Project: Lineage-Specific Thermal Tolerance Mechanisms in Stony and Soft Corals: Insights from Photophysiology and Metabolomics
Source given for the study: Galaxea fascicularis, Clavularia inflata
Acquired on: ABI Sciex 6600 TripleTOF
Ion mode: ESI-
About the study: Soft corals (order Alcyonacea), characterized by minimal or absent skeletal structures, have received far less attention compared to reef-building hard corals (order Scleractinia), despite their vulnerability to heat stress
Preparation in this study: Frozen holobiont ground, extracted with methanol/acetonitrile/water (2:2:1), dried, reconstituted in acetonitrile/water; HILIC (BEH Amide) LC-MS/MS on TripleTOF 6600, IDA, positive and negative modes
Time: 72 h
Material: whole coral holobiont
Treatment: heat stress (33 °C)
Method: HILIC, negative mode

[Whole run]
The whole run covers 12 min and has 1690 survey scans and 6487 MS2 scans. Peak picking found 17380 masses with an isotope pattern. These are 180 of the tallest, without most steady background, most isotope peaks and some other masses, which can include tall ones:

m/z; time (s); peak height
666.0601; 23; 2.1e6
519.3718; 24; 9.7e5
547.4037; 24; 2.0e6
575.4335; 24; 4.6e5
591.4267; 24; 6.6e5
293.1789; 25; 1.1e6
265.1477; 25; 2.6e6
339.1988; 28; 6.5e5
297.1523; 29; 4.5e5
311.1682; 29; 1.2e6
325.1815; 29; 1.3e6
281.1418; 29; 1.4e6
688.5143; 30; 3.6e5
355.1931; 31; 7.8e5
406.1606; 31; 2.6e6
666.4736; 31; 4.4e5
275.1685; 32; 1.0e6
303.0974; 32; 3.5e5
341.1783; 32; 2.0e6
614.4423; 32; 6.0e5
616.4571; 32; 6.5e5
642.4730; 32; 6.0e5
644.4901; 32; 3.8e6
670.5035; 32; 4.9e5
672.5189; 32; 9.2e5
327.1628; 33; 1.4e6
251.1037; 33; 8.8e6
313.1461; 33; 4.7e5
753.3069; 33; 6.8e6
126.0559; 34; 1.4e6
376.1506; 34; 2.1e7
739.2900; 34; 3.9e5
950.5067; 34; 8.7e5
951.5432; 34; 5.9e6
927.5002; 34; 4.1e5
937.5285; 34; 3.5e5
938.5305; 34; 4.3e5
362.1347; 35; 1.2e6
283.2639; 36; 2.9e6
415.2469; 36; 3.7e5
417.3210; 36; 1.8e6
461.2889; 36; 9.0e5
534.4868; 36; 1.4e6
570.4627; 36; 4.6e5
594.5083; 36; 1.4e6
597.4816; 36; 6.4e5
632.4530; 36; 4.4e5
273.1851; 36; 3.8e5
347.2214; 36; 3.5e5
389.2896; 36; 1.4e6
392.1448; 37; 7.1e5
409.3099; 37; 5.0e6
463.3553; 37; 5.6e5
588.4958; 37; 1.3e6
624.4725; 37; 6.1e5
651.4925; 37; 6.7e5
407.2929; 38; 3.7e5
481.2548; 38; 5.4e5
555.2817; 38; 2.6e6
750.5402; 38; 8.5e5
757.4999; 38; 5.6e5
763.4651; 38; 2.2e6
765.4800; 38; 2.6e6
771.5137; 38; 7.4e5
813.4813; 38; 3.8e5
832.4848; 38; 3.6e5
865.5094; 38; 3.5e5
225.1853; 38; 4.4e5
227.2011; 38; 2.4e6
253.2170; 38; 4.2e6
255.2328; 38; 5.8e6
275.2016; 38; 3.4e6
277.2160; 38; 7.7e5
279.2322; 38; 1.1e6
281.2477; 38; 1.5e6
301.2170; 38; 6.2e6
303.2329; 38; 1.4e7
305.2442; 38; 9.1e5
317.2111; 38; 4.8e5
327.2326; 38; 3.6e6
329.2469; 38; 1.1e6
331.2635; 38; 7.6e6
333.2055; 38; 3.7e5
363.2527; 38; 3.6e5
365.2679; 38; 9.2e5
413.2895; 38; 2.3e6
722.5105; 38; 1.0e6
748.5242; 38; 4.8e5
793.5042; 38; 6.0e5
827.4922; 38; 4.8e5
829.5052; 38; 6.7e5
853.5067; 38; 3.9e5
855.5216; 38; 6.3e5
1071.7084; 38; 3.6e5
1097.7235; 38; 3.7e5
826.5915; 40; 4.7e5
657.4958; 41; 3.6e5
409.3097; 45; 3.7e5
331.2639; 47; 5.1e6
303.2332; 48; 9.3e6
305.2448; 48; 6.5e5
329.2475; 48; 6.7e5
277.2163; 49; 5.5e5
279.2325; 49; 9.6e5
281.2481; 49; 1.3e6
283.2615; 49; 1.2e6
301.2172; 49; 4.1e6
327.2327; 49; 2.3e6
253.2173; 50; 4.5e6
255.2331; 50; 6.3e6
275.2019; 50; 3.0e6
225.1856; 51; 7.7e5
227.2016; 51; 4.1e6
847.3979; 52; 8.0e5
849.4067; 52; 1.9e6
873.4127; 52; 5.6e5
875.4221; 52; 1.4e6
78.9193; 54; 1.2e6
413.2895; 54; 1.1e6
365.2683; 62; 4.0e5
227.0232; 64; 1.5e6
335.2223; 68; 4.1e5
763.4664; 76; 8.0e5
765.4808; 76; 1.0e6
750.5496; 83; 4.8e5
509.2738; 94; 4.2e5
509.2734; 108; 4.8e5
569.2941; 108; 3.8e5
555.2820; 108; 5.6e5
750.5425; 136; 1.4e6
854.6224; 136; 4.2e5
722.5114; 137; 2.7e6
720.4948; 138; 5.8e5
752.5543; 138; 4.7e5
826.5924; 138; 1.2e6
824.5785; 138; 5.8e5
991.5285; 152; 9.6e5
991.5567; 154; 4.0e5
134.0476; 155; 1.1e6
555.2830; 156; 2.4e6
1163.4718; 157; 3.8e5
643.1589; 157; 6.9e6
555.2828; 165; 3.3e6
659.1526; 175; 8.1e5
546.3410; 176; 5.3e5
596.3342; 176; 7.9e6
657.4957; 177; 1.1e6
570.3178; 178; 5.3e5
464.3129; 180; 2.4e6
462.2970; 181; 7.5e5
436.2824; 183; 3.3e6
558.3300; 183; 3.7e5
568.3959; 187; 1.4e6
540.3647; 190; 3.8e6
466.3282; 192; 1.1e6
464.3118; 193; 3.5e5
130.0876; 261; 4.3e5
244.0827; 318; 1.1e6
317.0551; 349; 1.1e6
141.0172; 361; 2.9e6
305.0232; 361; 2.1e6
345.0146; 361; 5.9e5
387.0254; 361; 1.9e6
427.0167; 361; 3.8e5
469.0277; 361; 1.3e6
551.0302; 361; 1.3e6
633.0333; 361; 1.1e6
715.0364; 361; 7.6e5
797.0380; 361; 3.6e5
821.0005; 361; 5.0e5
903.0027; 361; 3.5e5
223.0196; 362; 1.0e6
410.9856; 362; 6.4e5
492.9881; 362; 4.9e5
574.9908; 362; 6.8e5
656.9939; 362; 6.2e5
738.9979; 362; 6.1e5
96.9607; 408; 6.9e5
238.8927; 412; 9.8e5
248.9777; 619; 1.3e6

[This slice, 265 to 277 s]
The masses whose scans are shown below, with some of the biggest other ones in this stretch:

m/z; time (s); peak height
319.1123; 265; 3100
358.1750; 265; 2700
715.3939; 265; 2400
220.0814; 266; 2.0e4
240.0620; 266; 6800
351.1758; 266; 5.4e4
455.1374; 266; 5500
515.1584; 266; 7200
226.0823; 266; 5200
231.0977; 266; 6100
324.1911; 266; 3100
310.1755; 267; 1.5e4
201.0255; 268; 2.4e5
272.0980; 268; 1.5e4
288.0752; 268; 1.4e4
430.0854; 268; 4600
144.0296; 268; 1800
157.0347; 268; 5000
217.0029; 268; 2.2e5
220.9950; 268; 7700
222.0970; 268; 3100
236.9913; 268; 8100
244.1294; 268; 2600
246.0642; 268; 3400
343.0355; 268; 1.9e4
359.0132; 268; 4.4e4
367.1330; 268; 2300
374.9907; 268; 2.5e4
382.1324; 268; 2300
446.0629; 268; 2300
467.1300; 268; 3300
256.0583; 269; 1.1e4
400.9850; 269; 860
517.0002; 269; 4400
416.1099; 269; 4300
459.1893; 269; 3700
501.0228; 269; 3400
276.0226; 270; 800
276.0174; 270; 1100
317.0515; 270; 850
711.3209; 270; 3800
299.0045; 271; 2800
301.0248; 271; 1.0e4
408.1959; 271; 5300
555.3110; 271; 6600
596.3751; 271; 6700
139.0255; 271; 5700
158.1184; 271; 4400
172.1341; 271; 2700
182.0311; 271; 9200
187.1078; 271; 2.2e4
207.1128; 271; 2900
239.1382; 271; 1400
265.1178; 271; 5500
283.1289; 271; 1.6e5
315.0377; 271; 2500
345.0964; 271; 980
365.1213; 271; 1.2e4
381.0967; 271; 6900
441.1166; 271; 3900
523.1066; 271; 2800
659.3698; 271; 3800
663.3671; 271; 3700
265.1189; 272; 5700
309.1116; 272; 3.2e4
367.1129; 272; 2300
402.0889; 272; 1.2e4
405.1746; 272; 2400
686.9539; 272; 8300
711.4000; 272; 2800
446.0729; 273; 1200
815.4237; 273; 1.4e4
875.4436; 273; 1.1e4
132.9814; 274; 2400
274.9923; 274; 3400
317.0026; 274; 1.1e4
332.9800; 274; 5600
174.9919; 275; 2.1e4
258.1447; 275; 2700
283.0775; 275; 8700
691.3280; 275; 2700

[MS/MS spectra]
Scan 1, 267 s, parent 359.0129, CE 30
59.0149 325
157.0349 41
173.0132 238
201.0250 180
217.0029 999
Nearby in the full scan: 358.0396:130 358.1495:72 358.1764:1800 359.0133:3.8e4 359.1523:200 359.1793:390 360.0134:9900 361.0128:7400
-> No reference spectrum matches. Formula candidates: C10H15O10S2-, score 0.18. Low-mass fragments fit 59.0149 C2H3O2-.

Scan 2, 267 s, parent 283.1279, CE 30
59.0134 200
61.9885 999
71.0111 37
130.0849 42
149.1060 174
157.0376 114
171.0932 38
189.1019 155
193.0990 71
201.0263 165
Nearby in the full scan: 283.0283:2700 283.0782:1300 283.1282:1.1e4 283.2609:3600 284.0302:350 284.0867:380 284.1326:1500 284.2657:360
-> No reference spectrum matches. Formula candidates: C13H19N2O5-, score 0.51. Assuming C13H19N2O5-: assigned ions: 193.0990 C10H13N2O2-, 189.1019 C11H13N2O-, 59.0134 C2H3O2-.

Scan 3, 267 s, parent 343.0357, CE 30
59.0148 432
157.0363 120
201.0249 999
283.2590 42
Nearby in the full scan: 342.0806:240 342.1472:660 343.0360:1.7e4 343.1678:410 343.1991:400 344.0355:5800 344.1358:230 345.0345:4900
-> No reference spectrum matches. Formula candidates: C11H11N4O7S-, score 0.16. Low-mass fragments fit 59.0148 C2H3O2-.

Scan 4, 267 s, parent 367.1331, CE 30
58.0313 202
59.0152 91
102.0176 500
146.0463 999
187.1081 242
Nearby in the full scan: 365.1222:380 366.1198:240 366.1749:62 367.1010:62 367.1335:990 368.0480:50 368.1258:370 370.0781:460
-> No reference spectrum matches. No confident formula. Low-mass fragments fit 102.0176 C3H4NO3-, 59.0152 C2H3O2-, 58.0313 C2H4NO-.

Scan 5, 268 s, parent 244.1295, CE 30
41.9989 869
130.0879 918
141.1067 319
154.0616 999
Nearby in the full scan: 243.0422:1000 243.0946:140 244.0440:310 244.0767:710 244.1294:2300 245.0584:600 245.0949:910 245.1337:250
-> Tentative composition C10H18N3O4-. Estimated probability 0.63.
Fragment ions:
- 41.9989 = CNO-
- 130.0879 = C6H12NO2- loss of C4H6N2O2
- 154.0616 = C6H8N3O2- loss of C4H10O2

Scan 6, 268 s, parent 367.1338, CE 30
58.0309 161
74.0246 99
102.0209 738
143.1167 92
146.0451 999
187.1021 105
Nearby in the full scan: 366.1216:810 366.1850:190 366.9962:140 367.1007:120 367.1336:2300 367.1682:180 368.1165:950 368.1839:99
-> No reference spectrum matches. No confident formula. Low-mass fragments fit 102.0209 C3H4NO3-, 74.0246 C2H4NO2-, 58.0309 C2H4NO-.

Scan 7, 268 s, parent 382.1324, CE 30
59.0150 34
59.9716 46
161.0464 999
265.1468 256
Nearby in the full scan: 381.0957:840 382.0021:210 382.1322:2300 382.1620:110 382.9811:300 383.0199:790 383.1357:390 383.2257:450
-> Tentative composition C14H24NO11-. Estimated probability 0.50.
Possible structures for C14H25NO11 [M-H]- (probability):
- 13% Glycan Lacto-N-biose, CC(=O)NC1C(O)OC(CO)C(O)C1OC1OC(CO)C(O)C(O)C1O
- 4% Gal.beta.1-4GlcNAc, CC(=O)NC1C(O)OC(CO)C(OC2OC(CO)C(O)C(O)C2O)C1O
- 83% none of these
Fragment ions:
- 161.0464 = C6H9O5-

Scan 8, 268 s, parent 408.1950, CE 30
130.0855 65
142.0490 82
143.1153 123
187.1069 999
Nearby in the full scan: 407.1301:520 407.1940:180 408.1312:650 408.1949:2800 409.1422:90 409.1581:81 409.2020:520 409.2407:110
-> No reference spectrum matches. Formula candidates: C20H30N3O4S-, score 0.13.

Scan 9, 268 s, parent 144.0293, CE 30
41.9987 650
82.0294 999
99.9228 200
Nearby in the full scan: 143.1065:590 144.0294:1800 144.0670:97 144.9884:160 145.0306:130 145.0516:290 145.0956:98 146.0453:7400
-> Tentative composition C5H6NO4-. Estimated probability 0.83.
Fragment ions:
- 41.9987 = CNO- loss of C4H6O3
- 82.0294 = C4H4NO- loss of CH2O3

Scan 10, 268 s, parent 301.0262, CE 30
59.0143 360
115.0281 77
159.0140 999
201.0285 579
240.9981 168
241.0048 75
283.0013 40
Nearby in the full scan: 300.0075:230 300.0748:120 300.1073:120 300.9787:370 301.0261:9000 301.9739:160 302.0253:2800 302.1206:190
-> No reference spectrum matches. Formula candidates: C14H9N2O4S-, score 0.26. Low-mass fragments fit 59.0143 C2H3O2-.

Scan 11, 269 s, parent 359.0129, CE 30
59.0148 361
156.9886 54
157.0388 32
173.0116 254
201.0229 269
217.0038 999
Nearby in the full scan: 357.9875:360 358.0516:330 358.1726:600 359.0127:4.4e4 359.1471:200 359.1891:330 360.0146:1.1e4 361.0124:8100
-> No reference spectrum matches. Formula candidates: C13H13Cl2N4O2S-, score 0.14. Low-mass fragments fit 59.0148 C2H3O2-.

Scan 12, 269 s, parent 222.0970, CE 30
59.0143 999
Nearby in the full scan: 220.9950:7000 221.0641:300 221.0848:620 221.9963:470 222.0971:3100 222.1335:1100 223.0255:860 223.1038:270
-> The ion is C8H16NO6-. This scan alone may not settle the call. Estimated probability 0.91.
Fragment ions:
- 59.0143 = C2H3O2- loss of C6H13NO4

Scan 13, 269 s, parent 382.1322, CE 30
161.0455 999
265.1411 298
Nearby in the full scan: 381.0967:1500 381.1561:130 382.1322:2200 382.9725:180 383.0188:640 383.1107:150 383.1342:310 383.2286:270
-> Tentative composition C14H24NO11-. Estimated probability 0.50.
Possible structures for C14H25NO11 [M-H]- (probability):
- 13% Glycan Lacto-N-biose, CC(=O)NC1C(O)OC(CO)C(O)C1OC1OC(CO)C(O)C(O)C1O
- 4% Gal.beta.1-4GlcNAc, CC(=O)NC1C(O)OC(CO)C(OC2OC(CO)C(O)C(O)C2O)C1O
- 83% none of these
Fragment ions:
- 161.0455 = C6H9O5-

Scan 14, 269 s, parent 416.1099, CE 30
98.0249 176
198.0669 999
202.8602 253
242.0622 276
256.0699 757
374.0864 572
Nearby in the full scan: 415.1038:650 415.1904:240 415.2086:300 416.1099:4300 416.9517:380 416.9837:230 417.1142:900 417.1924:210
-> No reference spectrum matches. Formula candidates: C19H18N3O8-, score 0.18.

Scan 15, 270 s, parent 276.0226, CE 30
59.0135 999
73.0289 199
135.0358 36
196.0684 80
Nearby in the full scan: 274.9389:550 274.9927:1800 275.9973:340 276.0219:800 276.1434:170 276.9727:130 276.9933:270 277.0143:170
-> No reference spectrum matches. No confident formula. Low-mass fragments fit 73.0289 C3H5O2-, 59.0135 C2H3O2-.

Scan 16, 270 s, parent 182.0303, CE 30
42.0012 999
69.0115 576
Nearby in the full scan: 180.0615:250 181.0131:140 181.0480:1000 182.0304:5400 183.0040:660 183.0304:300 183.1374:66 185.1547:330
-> Tentative composition C4H8NO7-. Another ion of the same compound would help confirm this. Much of the strong signal is not assigned to this ion.

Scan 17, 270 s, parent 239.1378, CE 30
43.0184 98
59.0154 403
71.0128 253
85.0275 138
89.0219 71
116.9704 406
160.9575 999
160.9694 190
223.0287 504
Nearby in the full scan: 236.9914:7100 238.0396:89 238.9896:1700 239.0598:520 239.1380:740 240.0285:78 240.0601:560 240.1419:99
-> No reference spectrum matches. No confident formula. Low-mass fragments fit 71.0128 C3H3O2-, 59.0154 C2H3O2-, 43.0184 C2H3O-. The spectrum may be mixed.

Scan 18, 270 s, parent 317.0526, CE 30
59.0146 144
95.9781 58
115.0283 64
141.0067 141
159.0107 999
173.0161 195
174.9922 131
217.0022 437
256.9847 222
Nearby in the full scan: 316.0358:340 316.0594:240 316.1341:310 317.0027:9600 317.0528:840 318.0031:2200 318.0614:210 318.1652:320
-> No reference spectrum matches. Formula candidates: C12H14ClN2O6-, score 0.20. Low-mass fragments fit 59.0146 C2H3O2-. The spectrum may be mixed.

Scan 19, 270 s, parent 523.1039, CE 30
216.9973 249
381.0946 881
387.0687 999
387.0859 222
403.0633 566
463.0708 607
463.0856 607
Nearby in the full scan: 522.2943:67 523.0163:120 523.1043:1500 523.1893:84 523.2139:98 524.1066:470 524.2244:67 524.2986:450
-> Tentative composition C23H23O14-. This scan alone may not settle the call. Estimated probability 0.84.
Fragment ions:
- 216.9973 = C7H5O8-
- 381.0946 = C21H17O7- loss of C2H6O7
- 387.0687 = C19H15O9- loss of C4H8O5
- 403.0633 = C19H15O10- loss of C4H8O4
- 463.0856 = C21H19O12- loss of C2H4O2

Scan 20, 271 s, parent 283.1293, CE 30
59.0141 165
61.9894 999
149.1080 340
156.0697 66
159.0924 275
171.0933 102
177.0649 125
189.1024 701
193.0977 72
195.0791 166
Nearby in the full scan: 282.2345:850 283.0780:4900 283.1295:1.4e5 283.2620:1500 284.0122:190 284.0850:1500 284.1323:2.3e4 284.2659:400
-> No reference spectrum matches. Formula candidates: C13H19N2O5-, score 0.62. Assuming C13H19N2O5-: assigned product ions: 195.0791 C9H11N2O3-, 193.0977 C10H13N2O2-, 189.1024 C11H13N2O-, 177.0649 C9H9N2O2-, 171.0933 C11H11N2-, 159.0924 C10H11N2-, 149.1080 C9H13N2-, 59.0141 C2H3O2-.

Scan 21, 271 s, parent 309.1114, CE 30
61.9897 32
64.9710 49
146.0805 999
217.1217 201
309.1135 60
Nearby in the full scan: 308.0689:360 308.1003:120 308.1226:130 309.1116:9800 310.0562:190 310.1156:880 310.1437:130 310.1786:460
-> Likely formula C11H22N2O6S ([M-H]-, ion C11H21N2O6S-). This scan alone may not settle the call. Estimated probability 0.92.
Possible structures for C11H22N2O6S [M-H]- (probability):
- 20% CC(C)(CO)C(O)C(=O)NCCC(=O)NCCS(=O)O (in silico)
- 80% none of these
Fragment ions:
- 64.9710 = HO2S-
- 146.0805 = C6H12NO3- loss of C5H9NO3S
- 309.1135 = C11H21N2O6S- (precursor)

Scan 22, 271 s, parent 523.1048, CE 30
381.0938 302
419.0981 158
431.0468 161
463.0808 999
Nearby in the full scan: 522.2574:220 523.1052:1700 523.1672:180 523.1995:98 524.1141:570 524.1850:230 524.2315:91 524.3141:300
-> Tentative composition C23H23O14-. This scan alone may not settle the call. Much of the strong signal is not assigned to this ion.

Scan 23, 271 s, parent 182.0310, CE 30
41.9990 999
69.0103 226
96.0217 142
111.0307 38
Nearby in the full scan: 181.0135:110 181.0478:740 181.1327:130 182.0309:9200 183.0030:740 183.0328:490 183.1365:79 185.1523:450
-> Likely formula C5H5N5O3 ([M-H]-, ion C5H4N5O3-). Estimated probability 0.99.
Possible structures for C5H5N5O3 [M-H]- (probability):
- 23% Spiroiminodihydantoin, NC1=NC2(NC(=O)NC2=O)C(=O)N1
- 12% 5-amino-3,7-dihydropurine-2,6,8-trione, NC12NC(=O)N=C1NC(=O)NC2=O
- 5% 2-amino-4-hydroxy-1,9-dihydropurine-6,8-dione, NC1=NC2(O)NC(=O)N=C2C(=O)N1
- 60% none of these
Fragment ions:
- 41.9990 = CNO- loss of C4H4N4O2
- 69.0103 = C2HN2O- loss of C3H3N3O2

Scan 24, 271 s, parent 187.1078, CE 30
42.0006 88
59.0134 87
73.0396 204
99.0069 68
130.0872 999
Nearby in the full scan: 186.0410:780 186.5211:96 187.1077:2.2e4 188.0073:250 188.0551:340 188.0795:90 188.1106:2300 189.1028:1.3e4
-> The ion is C8H15N2O3-. Estimated probability 0.92.
Fragment ions:
- 59.0134 = C2H3O2- loss of C6H12N2O
- 73.0396 = C2H5N2O- loss of C6H10O2
- 99.0069 = C4H3O3- loss of C4H12N2
- 130.0872 = C6H12NO2- loss of C2H3NO

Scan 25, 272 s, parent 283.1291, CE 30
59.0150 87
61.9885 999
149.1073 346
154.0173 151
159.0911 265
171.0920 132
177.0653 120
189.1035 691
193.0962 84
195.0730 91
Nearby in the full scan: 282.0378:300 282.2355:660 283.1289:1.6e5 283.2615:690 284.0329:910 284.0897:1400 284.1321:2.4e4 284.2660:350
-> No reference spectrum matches. Formula candidates: C13H19N2O5-, score 0.59. Assuming C13H19N2O5-: assigned product ions: 193.0962 C10H13N2O2-, 189.1035 C11H13N2O-, 177.0653 C9H9N2O2-, 171.0920 C11H11N2-, 159.0911 C10H11N2-, 149.1073 C9H13N2-, 59.0150 C2H3O2-.

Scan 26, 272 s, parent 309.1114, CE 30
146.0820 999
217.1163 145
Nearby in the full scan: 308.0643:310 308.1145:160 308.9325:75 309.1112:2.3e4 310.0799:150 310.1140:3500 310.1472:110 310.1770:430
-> Likely formula C11H22N2O6S ([M-H]-, ion C11H21N2O6S-). Estimated probability 0.99. Class: Carboxylic acids and derivatives.
Possible structures for C11H22N2O6S [M-H]- (probability):
- 23% CC(C)(CO)C(O)C(=O)NCCC(=O)NCCS(=O)O (in silico)
- 77% none of these
Fragment ions:
- 146.0820 = C6H12NO3- loss of C5H9NO3S

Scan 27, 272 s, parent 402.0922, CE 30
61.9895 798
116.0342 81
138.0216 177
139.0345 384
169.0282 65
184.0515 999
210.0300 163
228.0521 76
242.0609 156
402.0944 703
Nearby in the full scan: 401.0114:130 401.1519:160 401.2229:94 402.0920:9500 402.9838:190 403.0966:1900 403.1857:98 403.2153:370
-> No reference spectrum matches. Formula candidates: C18H16N3O8-, score 0.47; C19H20N3O3S2-, score 0.24; C22H16N3O3S-, score 0.09. Low-mass fragments fit 116.0342 C4H6NO3-.

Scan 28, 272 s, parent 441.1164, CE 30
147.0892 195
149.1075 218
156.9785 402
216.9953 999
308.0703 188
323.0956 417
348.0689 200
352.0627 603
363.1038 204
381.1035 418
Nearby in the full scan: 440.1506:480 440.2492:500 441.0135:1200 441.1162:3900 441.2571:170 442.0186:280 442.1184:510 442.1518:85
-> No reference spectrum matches. Formula candidates: C17H22N4O8P-, score 0.11.

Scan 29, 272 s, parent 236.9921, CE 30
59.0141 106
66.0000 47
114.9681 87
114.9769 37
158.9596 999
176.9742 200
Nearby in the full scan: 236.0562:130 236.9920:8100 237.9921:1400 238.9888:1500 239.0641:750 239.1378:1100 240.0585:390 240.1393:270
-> Likely inorganic or metal-containing ion. Estimated probability 0.80.

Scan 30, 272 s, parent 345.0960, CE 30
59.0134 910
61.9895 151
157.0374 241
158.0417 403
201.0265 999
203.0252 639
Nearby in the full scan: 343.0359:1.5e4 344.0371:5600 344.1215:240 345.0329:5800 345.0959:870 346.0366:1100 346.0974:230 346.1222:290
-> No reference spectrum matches. Formula candidates: C12H18N4O6P-, score 0.15. Low-mass fragments fit 59.0134 C2H3O2-. The spectrum may be mixed.

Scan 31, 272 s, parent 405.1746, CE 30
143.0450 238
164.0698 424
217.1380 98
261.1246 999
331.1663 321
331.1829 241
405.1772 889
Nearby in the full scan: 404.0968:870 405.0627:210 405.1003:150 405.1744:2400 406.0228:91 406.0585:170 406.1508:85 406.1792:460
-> Likely formula C19H26N4O6 ([M-H]-, ion C19H25N4O6-). This scan alone may not settle the call. Estimated probability 0.77.
Possible structures for C19H26N4O6 [M-H]- (probability):
- 11% NC(CO)C(=O)NCC(=O)N1CCCC1C(=O)NC(Cc1ccccc1)C(=O)O (in silico)
- 89% none of these
Fragment ions:
- 143.0450 = C5H7N2O3-
- 261.1246 = C14H17N2O3- loss of C5H8N2O3
- 331.1663 = C18H23N2O4- loss of CH2N2O2
- 405.1772 = C19H25N4O6- (precursor)

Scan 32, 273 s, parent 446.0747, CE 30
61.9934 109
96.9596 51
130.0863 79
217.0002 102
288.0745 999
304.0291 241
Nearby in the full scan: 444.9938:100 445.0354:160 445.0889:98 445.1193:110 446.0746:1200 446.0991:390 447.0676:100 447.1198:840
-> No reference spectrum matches. Formula candidates: C17H22NO9P2-, score 0.14.

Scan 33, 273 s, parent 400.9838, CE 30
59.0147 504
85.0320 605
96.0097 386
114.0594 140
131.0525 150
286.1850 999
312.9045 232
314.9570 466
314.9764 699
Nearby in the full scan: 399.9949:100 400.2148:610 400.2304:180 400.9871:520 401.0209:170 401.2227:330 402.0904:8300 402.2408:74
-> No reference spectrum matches. No confident formula. Low-mass fragments fit 96.0097 C4H2NO2-, 59.0147 C2H3O2-. The spectrum may be mixed.

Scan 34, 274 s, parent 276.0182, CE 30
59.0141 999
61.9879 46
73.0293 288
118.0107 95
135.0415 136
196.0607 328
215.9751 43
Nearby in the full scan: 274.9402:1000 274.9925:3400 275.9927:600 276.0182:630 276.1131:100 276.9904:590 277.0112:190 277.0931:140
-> Likely formula C9H11NO7S ([M-H]-, ion C9H10NO7S-). This scan alone may not settle the call. Estimated probability 0.75. The spectrum may be mixed.
Fragment ions:
- 59.0141 = C2H3O2-
- 73.0293 = C3H5O2-
- 196.0607 = C9H10NO4- loss of SO3

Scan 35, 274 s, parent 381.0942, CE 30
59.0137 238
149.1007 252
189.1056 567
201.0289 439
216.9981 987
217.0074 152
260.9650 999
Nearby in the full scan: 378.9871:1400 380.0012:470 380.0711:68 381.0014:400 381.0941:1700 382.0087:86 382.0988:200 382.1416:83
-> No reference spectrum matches. No confident formula. Neutral losses: C6H12O6 to 201.0289. Low-mass fragments fit 59.0137 C2H3O2-.

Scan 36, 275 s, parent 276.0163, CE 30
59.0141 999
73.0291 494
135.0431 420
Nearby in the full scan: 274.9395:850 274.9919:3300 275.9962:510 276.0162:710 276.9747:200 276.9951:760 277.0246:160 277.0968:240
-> Likely formula C9H11NO7S ([M-H]-, ion C9H10NO7S-). This scan alone may not settle the call. Estimated probability 0.75. The spectrum may be mixed.
Fragment ions:
- 59.0141 = C2H3O2-
- 73.0291 = C3H5O2-
- 135.0431 = C8H7O2- loss of CH3NO5S

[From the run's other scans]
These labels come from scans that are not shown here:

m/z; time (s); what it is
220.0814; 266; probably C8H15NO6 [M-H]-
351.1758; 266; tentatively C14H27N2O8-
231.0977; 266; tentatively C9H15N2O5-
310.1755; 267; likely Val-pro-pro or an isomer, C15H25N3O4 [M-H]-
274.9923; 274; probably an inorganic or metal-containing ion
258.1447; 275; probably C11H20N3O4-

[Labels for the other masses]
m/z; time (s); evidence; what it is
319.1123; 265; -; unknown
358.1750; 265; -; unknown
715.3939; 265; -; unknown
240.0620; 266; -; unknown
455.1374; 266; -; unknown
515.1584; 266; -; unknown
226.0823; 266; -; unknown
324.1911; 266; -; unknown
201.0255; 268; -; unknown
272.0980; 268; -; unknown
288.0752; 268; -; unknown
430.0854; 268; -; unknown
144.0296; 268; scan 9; tentatively C5H6NO4-
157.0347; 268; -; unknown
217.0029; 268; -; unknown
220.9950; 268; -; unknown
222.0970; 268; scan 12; probably C8H16NO6-
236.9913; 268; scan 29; probably an inorganic or metal-containing ion
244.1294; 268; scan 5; tentatively C10H18N3O4-
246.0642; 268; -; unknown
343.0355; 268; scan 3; unknown
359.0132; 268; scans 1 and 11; unknown
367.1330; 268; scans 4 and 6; unknown
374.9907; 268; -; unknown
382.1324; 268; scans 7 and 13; tentatively C14H24NO11-
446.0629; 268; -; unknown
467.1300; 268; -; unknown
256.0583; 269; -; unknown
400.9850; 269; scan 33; unknown
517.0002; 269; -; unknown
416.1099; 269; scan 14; unknown
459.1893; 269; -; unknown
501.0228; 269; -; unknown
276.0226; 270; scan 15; unknown
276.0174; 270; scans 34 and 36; probably C9H11NO7S [M-H]- (the spectrum may be mixed)
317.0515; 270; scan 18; unknown
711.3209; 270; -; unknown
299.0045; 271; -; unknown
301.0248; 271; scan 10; unknown
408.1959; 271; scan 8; unknown
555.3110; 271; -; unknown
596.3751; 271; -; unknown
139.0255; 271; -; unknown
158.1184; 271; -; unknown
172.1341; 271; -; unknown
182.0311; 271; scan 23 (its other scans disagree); probably C5H5N5O3 [M-H]-
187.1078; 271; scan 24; C8H15N2O3-
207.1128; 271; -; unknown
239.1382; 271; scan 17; unknown
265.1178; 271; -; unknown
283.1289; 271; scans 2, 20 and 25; unknown
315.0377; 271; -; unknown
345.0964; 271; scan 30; unknown
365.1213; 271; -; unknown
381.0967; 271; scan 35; unknown
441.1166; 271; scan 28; unknown
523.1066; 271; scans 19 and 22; tentatively C23H23O14-
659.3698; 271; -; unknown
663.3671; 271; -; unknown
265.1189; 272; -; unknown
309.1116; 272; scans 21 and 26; probably C11H22N2O6S [M-H]-
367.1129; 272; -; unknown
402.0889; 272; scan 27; unknown
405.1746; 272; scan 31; probably C19H26N4O6 [M-H]-
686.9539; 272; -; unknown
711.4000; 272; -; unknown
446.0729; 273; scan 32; unknown
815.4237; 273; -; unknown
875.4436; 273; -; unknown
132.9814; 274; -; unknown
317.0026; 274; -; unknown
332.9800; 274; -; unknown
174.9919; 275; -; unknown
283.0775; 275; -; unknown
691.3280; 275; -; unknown